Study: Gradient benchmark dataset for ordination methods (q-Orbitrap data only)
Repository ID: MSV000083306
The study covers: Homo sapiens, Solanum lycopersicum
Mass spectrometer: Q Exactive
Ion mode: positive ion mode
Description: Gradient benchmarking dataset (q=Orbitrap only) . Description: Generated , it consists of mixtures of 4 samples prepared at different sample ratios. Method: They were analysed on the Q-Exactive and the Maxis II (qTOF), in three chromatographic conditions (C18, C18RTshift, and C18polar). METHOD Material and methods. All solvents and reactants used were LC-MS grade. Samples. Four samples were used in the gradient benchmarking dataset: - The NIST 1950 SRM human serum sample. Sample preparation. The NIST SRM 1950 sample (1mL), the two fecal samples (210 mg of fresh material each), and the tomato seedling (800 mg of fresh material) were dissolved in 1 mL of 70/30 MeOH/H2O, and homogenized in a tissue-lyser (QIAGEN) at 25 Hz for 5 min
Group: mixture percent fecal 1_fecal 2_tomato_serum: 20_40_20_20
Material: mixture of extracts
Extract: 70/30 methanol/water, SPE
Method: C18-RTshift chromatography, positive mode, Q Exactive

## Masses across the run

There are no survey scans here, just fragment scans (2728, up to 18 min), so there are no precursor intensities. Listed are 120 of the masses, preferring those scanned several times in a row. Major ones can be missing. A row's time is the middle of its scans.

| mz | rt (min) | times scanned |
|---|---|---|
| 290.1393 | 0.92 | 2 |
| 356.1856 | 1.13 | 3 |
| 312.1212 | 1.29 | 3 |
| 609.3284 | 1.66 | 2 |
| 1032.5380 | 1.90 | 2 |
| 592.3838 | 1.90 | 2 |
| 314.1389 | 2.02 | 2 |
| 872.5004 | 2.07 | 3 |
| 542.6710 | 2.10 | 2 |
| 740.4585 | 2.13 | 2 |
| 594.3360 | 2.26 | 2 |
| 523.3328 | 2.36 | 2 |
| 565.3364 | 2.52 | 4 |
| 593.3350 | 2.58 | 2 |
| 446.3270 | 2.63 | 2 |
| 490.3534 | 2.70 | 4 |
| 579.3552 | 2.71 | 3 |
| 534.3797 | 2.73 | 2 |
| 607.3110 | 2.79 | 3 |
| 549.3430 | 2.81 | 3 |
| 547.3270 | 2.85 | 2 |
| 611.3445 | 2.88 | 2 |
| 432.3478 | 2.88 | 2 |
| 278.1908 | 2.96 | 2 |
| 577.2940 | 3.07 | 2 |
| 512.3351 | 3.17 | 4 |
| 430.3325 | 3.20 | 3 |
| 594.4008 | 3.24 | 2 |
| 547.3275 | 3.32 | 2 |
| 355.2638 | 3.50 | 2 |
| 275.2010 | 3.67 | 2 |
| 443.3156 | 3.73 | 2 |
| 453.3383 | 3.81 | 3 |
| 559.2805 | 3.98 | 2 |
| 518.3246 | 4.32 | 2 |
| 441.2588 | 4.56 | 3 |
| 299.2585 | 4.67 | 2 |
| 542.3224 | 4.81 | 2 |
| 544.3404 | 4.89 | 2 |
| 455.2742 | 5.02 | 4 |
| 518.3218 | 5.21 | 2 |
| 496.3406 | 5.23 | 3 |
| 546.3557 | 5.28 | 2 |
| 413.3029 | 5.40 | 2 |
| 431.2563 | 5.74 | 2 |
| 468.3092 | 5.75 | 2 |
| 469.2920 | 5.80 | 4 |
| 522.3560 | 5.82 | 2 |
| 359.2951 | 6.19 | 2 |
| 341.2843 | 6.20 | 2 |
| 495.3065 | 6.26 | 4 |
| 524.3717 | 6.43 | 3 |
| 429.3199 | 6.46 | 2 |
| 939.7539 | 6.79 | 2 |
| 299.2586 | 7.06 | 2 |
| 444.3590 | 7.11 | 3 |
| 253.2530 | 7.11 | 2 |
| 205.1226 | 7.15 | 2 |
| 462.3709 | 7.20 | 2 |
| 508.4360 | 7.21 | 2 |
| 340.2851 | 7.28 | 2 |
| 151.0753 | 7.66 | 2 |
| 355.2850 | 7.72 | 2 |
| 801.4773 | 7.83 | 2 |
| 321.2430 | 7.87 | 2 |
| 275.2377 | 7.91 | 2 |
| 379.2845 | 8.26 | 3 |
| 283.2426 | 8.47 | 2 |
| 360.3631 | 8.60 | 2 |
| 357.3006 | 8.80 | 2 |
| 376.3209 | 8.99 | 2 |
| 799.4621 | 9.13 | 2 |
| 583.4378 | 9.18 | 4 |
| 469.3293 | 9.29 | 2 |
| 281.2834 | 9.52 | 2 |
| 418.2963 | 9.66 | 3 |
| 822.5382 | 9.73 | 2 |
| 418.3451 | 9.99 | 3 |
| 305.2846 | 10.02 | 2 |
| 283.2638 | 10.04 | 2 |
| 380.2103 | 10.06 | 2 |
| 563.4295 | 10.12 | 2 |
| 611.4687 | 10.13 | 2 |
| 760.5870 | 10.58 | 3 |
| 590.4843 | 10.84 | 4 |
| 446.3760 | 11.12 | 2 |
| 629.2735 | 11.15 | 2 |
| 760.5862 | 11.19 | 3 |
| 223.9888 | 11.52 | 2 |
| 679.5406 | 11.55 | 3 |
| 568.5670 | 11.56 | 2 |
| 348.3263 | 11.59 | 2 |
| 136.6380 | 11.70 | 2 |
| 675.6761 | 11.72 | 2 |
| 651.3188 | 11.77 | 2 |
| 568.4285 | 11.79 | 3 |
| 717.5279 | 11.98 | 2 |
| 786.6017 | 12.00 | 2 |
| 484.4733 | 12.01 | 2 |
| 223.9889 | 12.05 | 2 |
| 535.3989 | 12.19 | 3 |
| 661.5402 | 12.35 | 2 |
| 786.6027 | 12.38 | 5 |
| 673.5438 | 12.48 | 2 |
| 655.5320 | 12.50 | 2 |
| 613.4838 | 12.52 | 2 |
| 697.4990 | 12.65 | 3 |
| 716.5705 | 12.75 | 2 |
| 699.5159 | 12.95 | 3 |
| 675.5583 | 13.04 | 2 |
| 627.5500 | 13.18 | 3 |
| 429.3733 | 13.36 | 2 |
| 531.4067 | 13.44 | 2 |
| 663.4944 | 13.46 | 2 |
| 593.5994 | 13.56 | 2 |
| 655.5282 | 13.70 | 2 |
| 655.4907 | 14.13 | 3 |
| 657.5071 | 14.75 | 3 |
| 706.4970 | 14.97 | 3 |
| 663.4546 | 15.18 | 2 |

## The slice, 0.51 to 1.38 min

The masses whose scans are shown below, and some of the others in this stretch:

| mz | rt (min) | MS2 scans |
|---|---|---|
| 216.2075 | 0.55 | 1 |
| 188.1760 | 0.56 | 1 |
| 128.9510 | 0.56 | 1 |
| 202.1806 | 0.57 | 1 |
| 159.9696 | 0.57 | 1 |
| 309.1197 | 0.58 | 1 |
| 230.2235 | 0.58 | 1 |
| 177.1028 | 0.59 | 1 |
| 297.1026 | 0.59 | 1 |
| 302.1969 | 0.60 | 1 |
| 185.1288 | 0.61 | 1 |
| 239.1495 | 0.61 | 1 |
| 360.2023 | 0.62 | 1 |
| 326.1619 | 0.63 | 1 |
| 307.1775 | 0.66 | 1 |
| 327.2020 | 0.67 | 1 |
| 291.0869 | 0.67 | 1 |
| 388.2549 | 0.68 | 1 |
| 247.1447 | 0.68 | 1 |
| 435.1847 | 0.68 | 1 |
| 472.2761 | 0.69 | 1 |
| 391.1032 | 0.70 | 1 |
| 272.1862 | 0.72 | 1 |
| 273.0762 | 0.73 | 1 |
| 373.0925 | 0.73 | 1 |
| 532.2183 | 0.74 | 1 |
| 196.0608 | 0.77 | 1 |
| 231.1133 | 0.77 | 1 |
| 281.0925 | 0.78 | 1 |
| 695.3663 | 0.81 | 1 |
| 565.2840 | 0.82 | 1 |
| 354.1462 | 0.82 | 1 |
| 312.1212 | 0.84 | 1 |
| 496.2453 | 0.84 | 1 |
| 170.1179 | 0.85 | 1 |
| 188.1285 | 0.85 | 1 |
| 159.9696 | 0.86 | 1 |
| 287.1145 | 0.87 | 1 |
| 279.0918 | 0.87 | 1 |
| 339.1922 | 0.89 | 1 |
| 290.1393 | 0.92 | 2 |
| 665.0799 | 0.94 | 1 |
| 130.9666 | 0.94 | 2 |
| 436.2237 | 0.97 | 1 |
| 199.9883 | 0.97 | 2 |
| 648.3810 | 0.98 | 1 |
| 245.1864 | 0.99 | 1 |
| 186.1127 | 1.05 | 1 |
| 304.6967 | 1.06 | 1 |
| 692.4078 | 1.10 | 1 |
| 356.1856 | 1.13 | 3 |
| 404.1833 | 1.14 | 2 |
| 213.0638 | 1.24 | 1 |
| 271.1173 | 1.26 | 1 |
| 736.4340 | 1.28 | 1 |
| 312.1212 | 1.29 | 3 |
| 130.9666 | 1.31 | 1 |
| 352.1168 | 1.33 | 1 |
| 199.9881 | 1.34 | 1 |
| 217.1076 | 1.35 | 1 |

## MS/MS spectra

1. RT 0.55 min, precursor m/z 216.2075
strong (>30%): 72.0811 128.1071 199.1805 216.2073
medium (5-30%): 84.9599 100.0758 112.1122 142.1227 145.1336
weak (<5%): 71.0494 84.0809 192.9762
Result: Ion C11H26N3O+, likely [M+H]+ of C11H25N3O; structure open. Confidence 0.99.
Peak formulas, by exact mass: 216.2073 precursor | 199.1805 C11H23N2O+ (NH3 lost) | 145.1336 C7H17N2O+ (C4H9N lost) | 142.1227 C8H16NO+ (C3H10N2 lost) | 128.1071 C7H14NO+ (C4H12N2 lost) | 112.1122 C7H14N+ | 100.0758 C5H10NO+ | 72.0811 C4H10N+
Structure candidates for C11H25N3O [M+H]+, most likely first: CCCC(=O)NCCCNCCCCN (in silico) (0.11) | N-[3-(4-aminobutylamino)propyl]-2-methylpropanamide, CC(C)C(=O)NCCCNCCCCN (in silico) (0.04) | something else (0.85)

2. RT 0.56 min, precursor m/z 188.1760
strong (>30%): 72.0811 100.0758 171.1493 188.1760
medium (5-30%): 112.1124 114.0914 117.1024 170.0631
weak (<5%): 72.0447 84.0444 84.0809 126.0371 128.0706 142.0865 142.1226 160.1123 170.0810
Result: Putatively N1-Acetylspermidine (C9H21N3O, [M+H]+): CC(=O)NCCCNCCCCN.
Peak formulas, by exact mass: 188.1760 precursor | 171.1493 C9H19N2O+ (NH3 lost) | 117.1024 C5H13N2O+ (C4H9N lost) | 114.0914 C6H12NO+ (C3H10N2 lost) | 112.1124 C7H14N+ (C2H8N2O lost) | 100.0758 C5H10NO+ (C4H12N2 lost) | 84.0809 C5H10N+ | 72.0811 C4H10N+ | 72.0447 C3H6NO+

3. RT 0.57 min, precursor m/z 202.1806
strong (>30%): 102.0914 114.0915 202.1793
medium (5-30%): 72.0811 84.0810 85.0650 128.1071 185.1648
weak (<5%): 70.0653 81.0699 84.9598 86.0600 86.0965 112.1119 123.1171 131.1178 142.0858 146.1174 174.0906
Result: Ion formula C11H24NO2+; adduct and structure open. Confidence 1.00.
Peak formulas, by exact mass: 202.1793 precursor | 128.1071 C7H14NO+ (C4H10O lost) | 123.1171 C9H15+ | 114.0915 C6H12NO+ (C5H12O lost) | 102.0914 C5H12NO+ | 86.0965 C5H12N+ | 85.0650 C5H9O+ | 84.0810 C5H10N+ | 72.0811 C4H10N+
Structure candidates for C11H23NO2 [M+H]+, most likely first: 4-Hydroxy-1-(2-hydroxyethyl)-2,2,6,6-tetramethylpiperidine, CC1(C)CC(O)CC(C)(C)N1CCO (0.18) | something else (0.82)

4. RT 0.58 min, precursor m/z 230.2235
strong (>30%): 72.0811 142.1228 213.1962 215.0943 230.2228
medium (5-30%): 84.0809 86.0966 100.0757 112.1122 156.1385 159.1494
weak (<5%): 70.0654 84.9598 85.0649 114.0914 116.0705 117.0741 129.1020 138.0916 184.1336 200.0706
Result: Ion C12H28N3O+, likely [M+H]+ of C12H27N3O; structure open. Confidence 0.98. Likely class: Carboximidic acids and derivatives.
Peak formulas, by exact mass: 230.2228 precursor | 213.1962 C12H25N2O+ (NH3 lost) | 159.1494 C8H19N2O+ (C4H9N lost) | 156.1385 C9H18NO+ (C3H10N2 lost) | 142.1228 C8H16NO+ (C4H12N2 lost) | 114.0914 C6H12NO+ | 112.1122 C7H14N+ | 100.0757 C5H10NO+ | 86.0966 C5H12N+ | 85.0649 C5H9O+ | 84.0809 C5H10N+ | 72.0811 C4H10N+
Structure candidates for C12H27N3O [M+H]+, most likely first: CCCCC(=O)NCCCNCCCCN (in silico) (0.08) | CC(C)CC(=O)NCCCNCCCCN (in silico) (0.03) | CC(C)CC(=O)NCCCCNCCCN (in silico) (0.03) | something else (0.86)

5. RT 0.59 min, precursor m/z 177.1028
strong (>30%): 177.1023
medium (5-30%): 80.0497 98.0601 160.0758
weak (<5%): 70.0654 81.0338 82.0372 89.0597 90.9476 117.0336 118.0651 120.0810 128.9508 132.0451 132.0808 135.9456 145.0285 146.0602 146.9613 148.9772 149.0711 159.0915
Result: [M+H]+ of C10H12N2O. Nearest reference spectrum cotinine, CN1C(=O)CCC1c1cccnc1; the fit is partial, so an isomer is as likely.
Peak formulas, by exact mass: 177.1023 precursor | 149.0711 C8H9N2O+ (C2H4 lost) | 146.0602 C9H8NO+ (CH5N lost) | 120.0810 C8H10N+ (C2H3NO lost) | 118.0651 C8H8N+ (C2H5NO lost) | 98.0601 C5H8NO+ (C5H5N lost) | 80.0497 C5H6N+ (C5H7NO lost) | 70.0654 C4H8N+

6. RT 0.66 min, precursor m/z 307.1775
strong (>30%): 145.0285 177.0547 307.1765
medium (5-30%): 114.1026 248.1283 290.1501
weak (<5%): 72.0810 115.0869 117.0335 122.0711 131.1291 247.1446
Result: C15H22N4O3, seen as [M+H]+. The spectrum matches Feruloyl agmatine, c1(OC)cc(C=CC(=O)NCCCCN=C(N)N)ccc1O (MSI level 2).
Peak formulas, by exact mass: 307.1765 precursor | 177.0547 C10H9O3+ feruloyl acylium | 145.0285 C9H5O2+ | 131.1291 C5H15N4+ | 114.1026 C5H12N3+ | 72.0810 C4H10N+

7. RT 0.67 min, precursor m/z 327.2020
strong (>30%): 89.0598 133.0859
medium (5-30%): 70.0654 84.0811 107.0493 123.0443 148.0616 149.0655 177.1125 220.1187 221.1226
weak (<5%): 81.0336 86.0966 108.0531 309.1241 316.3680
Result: Best structure, with high confidence: heptaethylene glycol, OCCOCCOCCOCCOCCOCCOCCO (C14H30O8, [M+H]+). Confidence 0.92. Likely class: Organooxygen compounds.
Peak formulas, by exact mass: 177.1125 C8H17O4+ | 123.0443 C7H7O2+ | 107.0493 C7H7O+ | 89.0598 C4H9O2+
Structure candidates for C14H30O8 [M+H]+, most likely first: heptaethylene glycol, OCCOCCOCCOCCOCCOCCOCCO (0.92) | something else (0.08)

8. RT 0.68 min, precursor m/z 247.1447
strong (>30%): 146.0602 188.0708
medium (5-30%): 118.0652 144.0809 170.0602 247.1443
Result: Ion formula C14H19N2O2+; adduct and structure open. Confidence 1.00.
Peak formulas, by exact mass: 247.1443 precursor | 188.0708 C11H10NO2+ (C3H9N lost) | 170.0602 C11H8NO+ | 146.0602 C9H8NO+ | 144.0809 C10H10N+ | 118.0652 C8H8N+

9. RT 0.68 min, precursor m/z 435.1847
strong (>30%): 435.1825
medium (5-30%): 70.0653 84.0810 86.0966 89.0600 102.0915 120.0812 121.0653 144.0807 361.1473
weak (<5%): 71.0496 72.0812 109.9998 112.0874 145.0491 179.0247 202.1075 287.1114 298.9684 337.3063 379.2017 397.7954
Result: By mass alone: 144.0807 C10H10N+, 121.0653 C8H9O+, 120.0812 C8H10N+, 112.0874 C5H10N3+, 102.0915 C5H12NO+, 89.0600 C4H9O2+, 86.0966 C5H12N+, 84.0810 C5H10N+, 72.0812 C4H10N+, 71.0496 C4H7O+, 70.0653 C4H8N+. Commonly read as 120.0812 (phenylalanine immonium), 89.0600 (polyethylene glycol unit), 86.0966 (leucine or isoleucine immonium), though other structures fit. No confident formula. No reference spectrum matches.

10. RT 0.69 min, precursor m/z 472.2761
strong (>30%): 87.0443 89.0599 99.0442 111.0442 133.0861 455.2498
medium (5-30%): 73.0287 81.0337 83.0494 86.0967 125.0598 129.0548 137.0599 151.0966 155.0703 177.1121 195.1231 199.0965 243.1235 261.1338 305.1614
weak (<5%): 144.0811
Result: Ion C20H42NO11+, likely [M+NH4]+ of C20H38O11; structure open. Confidence 0.96.
Peak formulas, by exact mass: 455.2498 C20H39O11+ (NH3 lost) | 243.1235 C12H19O5+ | 199.0965 C10H15O4+ | 195.1231 C8H19O5+ | 177.1121 C8H17O4+ | 155.0703 C8H11O3+ | 151.0966 C6H15O4+ | 137.0599 C8H9O2+ | 129.0548 C6H9O3+ | 125.0598 C7H9O2+ | 111.0442 C6H7O2+ | 99.0442 C5H7O2+ | 89.0599 C4H9O2+ | 87.0443 C4H7O2+ | 83.0494 C5H7O+ | 81.0337 C5H5O+ | 73.0287 C3H5O2+
Structure candidates for C20H38O11 [M+NH4]+, most likely first: OCCOCCOCCOCCOC1COC2C(OCCOCCOCCO)COC12 (in silico) (0.12) | OCCOCCOCCOCCOC=COC=COCCOCCOCCOCCO (in silico) (0.03) | something else (0.85)

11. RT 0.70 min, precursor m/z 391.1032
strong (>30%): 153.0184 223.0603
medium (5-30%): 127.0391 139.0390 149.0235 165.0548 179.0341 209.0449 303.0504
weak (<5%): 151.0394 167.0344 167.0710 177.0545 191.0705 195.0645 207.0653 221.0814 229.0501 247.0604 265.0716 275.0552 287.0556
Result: Ion formula C19H19O9+; adduct and structure open. Confidence 0.99.
Peak formulas, by exact mass: 303.0504 C15H11O7+ (C4H8O2 lost) | 287.0556 C15H11O6+ | 275.0552 C14H11O6+ | 247.0604 C13H11O5+ | 223.0603 C11H11O5+ | 209.0449 C10H9O5+ | 191.0705 C11H11O3+ | 179.0341 C9H7O4+ | 165.0548 C9H9O3+ | 153.0184 C7H5O4+ | 149.0235 C8H5O3+ | 139.0390 C7H7O3+ | 127.0391 C6H7O3+

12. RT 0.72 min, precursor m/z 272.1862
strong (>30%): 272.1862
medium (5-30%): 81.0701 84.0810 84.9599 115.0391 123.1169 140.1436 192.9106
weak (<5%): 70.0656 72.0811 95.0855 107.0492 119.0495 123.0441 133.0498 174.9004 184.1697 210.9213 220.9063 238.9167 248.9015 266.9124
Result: Ion C14H26NO4+, likely [M+H]+ of C14H25NO4; structure open. Confidence 0.92.
Peak formulas, by exact mass: 272.1862 precursor | 184.1697 C11H22NO+ (C3H4O3 lost) | 140.1436 C9H18N+ | 133.0498 C5H9O4+ | 123.1169 C9H15+ | 123.0441 C7H7O2+ | 119.0495 C8H7O+ | 115.0391 C5H7O3+ | 107.0492 C7H7O+ | 95.0855 C7H11+ | 84.0810 C5H10N+ | 81.0701 C6H9+ | 72.0811 C4H10N+ | 70.0656 C4H8N+
Structure candidates for C14H25NO4 [M+H]+, most likely first: COC(=O)CCC(=O)OC1CC(C)(C)NC(C)(C)C1 (0.38) | CC1(C)CC(OC(=O)CCCC(=O)O)CC(C)(C)N1 (0.37) | something else (0.25)

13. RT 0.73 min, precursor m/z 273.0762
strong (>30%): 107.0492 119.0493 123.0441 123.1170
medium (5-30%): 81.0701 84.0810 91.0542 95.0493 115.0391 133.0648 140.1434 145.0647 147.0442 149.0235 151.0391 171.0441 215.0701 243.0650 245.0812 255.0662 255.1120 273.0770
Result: Level 4: C15H13O5+.
Peak formulas, by exact mass: 273.0770 precursor | 255.0662 C15H11O4+ (H2O lost) | 245.0812 C14H13O4+ (CO lost) | 243.0650 C14H11O4+ (CH2O lost) | 215.0701 C13H11O3+ (C2H2O2 lost) | 171.0441 C11H7O2+ | 151.0391 C8H7O3+ | 149.0235 C8H5O3+ | 147.0442 C9H7O2+ | 145.0647 C10H9O+ | 133.0648 C9H9O+ | 123.0441 C7H7O2+ | 119.0493 C8H7O+ | 115.0391 C5H7O3+ | 107.0492 C7H7O+ | 95.0493 C6H7O+ | 91.0542 C7H7+

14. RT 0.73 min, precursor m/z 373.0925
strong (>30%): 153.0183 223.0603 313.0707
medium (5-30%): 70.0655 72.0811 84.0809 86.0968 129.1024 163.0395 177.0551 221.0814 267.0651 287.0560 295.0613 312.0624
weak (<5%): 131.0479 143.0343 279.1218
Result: Precursor loses C2H4O2 to 313.0707. By mass alone: 129.1024 C6H13N2O+, 86.0968 C5H12N+, 84.0809 C5H10N+, 72.0811 C4H10N+, 70.0655 C4H8N+. Commonly read as 86.0968 (leucine or isoleucine immonium), though other structures fit. No confident formula. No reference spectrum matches.

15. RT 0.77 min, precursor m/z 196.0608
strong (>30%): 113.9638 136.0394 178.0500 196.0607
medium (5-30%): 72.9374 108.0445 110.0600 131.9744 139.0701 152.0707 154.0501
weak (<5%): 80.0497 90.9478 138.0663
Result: Ion C9H10NO4+, likely [M+H]+ of C9H9NO4; structure open. Confidence 0.94.
Peak formulas, by exact mass: 196.0607 precursor | 178.0500 C9H8NO3+ (H2O lost) | 154.0501 C7H8NO3+ (C2H2O lost) | 152.0707 C8H10NO2+ (CO2 lost) | 136.0394 C7H6NO2+ (C2H4O2 lost) | 110.0600 C6H8NO+ (C3H2O3 lost) | 108.0445 C6H6NO+ (C3H4O3 lost) | 80.0497 C5H6N+

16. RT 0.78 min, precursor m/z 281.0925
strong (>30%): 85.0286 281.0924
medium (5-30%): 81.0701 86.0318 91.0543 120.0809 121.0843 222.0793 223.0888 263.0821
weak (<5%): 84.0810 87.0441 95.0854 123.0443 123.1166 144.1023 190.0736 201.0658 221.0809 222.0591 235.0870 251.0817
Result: Ion C16H13N2O3+, likely [M+H]+ of C16H12N2O3; structure open. Confidence 0.77.
Peak formulas, by exact mass: 281.0924 precursor | 263.0821 C16H11N2O2+ (H2O lost) | 251.0817 C15H11N2O2+ (CH2O lost) | 235.0870 C15H11N2O+ (CH2O2 lost) | 222.0793 C14H10N2O+• | 201.0658 C11H9N2O2+ (C5H4O lost) | 91.0543 C7H7+ | 87.0441 C4H7O2+ | 85.0286 C4H5O2+

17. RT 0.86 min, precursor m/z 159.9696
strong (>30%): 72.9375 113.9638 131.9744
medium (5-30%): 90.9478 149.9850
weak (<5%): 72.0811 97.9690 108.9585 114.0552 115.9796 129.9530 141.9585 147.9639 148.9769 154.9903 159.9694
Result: Likely inorganic or metal-containing ion. Confidence 0.80.

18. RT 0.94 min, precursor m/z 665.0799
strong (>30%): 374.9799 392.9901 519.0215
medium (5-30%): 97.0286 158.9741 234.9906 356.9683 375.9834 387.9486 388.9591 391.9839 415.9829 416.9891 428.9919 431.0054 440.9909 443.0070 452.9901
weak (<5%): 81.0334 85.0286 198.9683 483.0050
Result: Precursor loses C6H10O4 to 519.0215. By mass alone: 97.0286 C5H5O2+. No confident formula. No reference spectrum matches.

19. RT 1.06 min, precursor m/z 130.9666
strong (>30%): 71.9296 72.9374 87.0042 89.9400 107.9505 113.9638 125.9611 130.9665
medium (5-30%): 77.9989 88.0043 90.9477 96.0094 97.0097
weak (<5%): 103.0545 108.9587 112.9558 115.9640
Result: Reads as iron adduct ion (FeC2H5NO2+). Confidence 0.97.

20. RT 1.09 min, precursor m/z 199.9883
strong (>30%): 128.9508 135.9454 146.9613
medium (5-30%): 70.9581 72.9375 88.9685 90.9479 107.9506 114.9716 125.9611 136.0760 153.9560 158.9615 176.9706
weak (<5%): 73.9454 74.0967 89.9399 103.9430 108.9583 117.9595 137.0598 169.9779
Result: Likely inorganic or metal-containing ion. Confidence 0.80.

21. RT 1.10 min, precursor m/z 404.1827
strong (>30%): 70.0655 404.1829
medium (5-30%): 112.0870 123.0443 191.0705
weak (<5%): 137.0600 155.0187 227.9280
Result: Tentative formulas, best first: C20H26N3O6+, score 0.89. The first would be C20H25N3O6 as [M+H]+. If C20H26N3O6+: fragments: 191.0705 C11H11O3+, 123.0443 C7H7O2+, 112.0870 C5H10N3+, 70.0655 C4H8N+. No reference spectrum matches.

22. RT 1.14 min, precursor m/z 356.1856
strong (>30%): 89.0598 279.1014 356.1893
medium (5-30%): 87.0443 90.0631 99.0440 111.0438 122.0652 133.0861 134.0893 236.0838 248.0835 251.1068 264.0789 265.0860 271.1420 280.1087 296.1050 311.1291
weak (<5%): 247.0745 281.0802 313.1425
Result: By mass alone: 111.0438 C6H7O2+, 99.0440 C5H7O2+, 89.0598 C4H9O2+, 87.0443 C4H7O2+. Commonly read as 89.0598 (polyethylene glycol unit), though other structures fit. No confident formula. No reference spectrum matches.

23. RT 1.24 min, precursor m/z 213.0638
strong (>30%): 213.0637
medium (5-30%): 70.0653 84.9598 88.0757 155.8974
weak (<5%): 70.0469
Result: Ion formula probably C10H10N2NaO2+.

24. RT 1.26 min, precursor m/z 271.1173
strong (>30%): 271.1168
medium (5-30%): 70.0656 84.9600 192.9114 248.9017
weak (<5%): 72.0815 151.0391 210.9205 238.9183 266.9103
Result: Likely inorganic or metal-containing ion. Confidence 0.80.

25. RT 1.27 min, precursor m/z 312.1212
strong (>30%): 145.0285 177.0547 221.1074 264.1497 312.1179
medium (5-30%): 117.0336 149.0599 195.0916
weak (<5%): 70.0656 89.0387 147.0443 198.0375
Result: [M+Na]+ of C16H19NO4, probably Benzoylecgonine, CN1C2CCC1C(C(=O)O)C(OC(=O)c1ccccc1)C2. This scan alone may not settle the call. Confidence 0.85.
Peak formulas, by exact mass: 312.1179 precursor | 177.0547 C10H9O3+ | 149.0599 C9H9O2+ | 145.0285 C9H5O2+ | 117.0336 C8H5O+ | 70.0656 C4H8N+ pyrrolinium (proline/pyrrolidine immonium)
Structure candidates for C16H19NO4 [M+Na]+, most likely first: Benzoylecgonine, CN1C2CCC1C(C(=O)O)C(OC(=O)c1ccccc1)C2 (0.85) | something else (0.15)

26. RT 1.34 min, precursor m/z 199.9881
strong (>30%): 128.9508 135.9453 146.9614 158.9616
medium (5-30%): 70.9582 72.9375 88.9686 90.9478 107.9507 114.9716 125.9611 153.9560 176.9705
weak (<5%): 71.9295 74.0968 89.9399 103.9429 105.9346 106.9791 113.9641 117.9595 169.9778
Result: Likely inorganic or metal-containing ion. Confidence 0.80.

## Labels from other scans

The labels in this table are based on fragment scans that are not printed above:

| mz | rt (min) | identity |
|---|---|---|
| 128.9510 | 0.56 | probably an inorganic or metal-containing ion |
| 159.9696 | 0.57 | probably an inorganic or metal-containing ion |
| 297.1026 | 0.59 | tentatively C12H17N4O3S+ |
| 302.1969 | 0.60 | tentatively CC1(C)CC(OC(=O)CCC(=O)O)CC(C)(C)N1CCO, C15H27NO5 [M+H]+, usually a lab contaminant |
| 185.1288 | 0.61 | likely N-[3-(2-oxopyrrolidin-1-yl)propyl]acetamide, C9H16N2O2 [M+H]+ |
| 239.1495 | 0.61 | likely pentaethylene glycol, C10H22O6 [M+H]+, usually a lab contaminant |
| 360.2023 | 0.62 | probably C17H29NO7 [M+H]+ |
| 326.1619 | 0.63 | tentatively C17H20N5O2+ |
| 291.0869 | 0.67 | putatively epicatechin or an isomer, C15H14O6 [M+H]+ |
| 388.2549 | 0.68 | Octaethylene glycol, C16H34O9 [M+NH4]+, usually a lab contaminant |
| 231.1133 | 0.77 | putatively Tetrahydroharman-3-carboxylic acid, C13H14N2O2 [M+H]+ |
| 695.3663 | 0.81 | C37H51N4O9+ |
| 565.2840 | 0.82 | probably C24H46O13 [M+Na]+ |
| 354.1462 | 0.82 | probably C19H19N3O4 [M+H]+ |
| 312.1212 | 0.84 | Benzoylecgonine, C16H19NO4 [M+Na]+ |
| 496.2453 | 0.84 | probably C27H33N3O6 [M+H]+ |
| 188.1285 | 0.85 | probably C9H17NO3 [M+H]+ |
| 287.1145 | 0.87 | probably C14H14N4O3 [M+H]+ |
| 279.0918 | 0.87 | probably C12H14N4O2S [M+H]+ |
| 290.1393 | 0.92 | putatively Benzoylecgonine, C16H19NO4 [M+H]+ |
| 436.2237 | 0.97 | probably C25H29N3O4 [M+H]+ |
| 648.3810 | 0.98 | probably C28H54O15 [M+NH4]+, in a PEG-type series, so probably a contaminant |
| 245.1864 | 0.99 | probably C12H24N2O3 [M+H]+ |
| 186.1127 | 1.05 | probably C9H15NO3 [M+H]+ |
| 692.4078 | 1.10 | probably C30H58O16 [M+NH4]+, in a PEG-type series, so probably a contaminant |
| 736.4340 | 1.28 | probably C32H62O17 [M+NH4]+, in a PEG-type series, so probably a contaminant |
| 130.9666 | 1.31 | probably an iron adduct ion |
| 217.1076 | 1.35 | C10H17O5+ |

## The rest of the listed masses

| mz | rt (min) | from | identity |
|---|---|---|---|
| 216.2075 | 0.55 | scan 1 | probably C11H25N3O [M+H]+ |
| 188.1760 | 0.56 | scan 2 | putatively N1-Acetylspermidine, C9H21N3O [M+H]+ |
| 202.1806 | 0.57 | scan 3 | C11H24NO2+ |
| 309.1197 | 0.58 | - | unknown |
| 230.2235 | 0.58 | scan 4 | probably C12H27N3O [M+H]+ |
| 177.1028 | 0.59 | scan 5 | tentatively cotinine or an isomer, C10H12N2O [M+H]+ |
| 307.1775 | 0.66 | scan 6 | putatively Feruloyl agmatine, C15H22N4O3 [M+H]+ |
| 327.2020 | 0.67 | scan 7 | heptaethylene glycol, C14H30O8 [M+H]+, usually a lab contaminant |
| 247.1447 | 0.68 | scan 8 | C14H19N2O2+ |
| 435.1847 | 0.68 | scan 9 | unknown |
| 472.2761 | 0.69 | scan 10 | probably C20H38O11 [M+NH4]+ |
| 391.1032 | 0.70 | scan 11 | C19H19O9+ |
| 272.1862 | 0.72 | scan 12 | probably C14H25NO4 [M+H]+ |
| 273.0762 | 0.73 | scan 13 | C15H13O5+ |
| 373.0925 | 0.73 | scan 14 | unknown |
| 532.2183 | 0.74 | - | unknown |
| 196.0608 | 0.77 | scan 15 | probably C9H9NO4 [M+H]+ |
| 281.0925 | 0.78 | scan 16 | probably C16H12N2O3 [M+H]+ |
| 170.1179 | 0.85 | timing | probably [M+H-H2O]+ of the molecule that gives 188.1285 (C9H17NO3) |
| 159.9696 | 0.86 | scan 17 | probably an inorganic or metal-containing ion |
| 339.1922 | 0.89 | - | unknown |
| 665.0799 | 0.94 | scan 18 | unknown |
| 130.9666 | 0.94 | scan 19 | probably an iron adduct ion |
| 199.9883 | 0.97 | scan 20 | probably an inorganic or metal-containing ion |
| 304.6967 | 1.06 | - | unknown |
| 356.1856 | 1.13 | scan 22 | unknown |
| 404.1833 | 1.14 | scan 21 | unknown |
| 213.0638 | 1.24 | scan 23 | tentatively C10H10N2NaO2+ |
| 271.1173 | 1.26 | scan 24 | probably an inorganic or metal-containing ion |
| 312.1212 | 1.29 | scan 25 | likely Benzoylecgonine, C16H19NO4 [M+Na]+ |
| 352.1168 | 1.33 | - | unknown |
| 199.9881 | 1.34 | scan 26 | probably an inorganic or metal-containing ion |

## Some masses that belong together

- At 0.85 min, 2 masses probably come from one molecule, C9H17NO3: 188.1285 [M+H]+ and 170.1179 [M+H-H2O]+.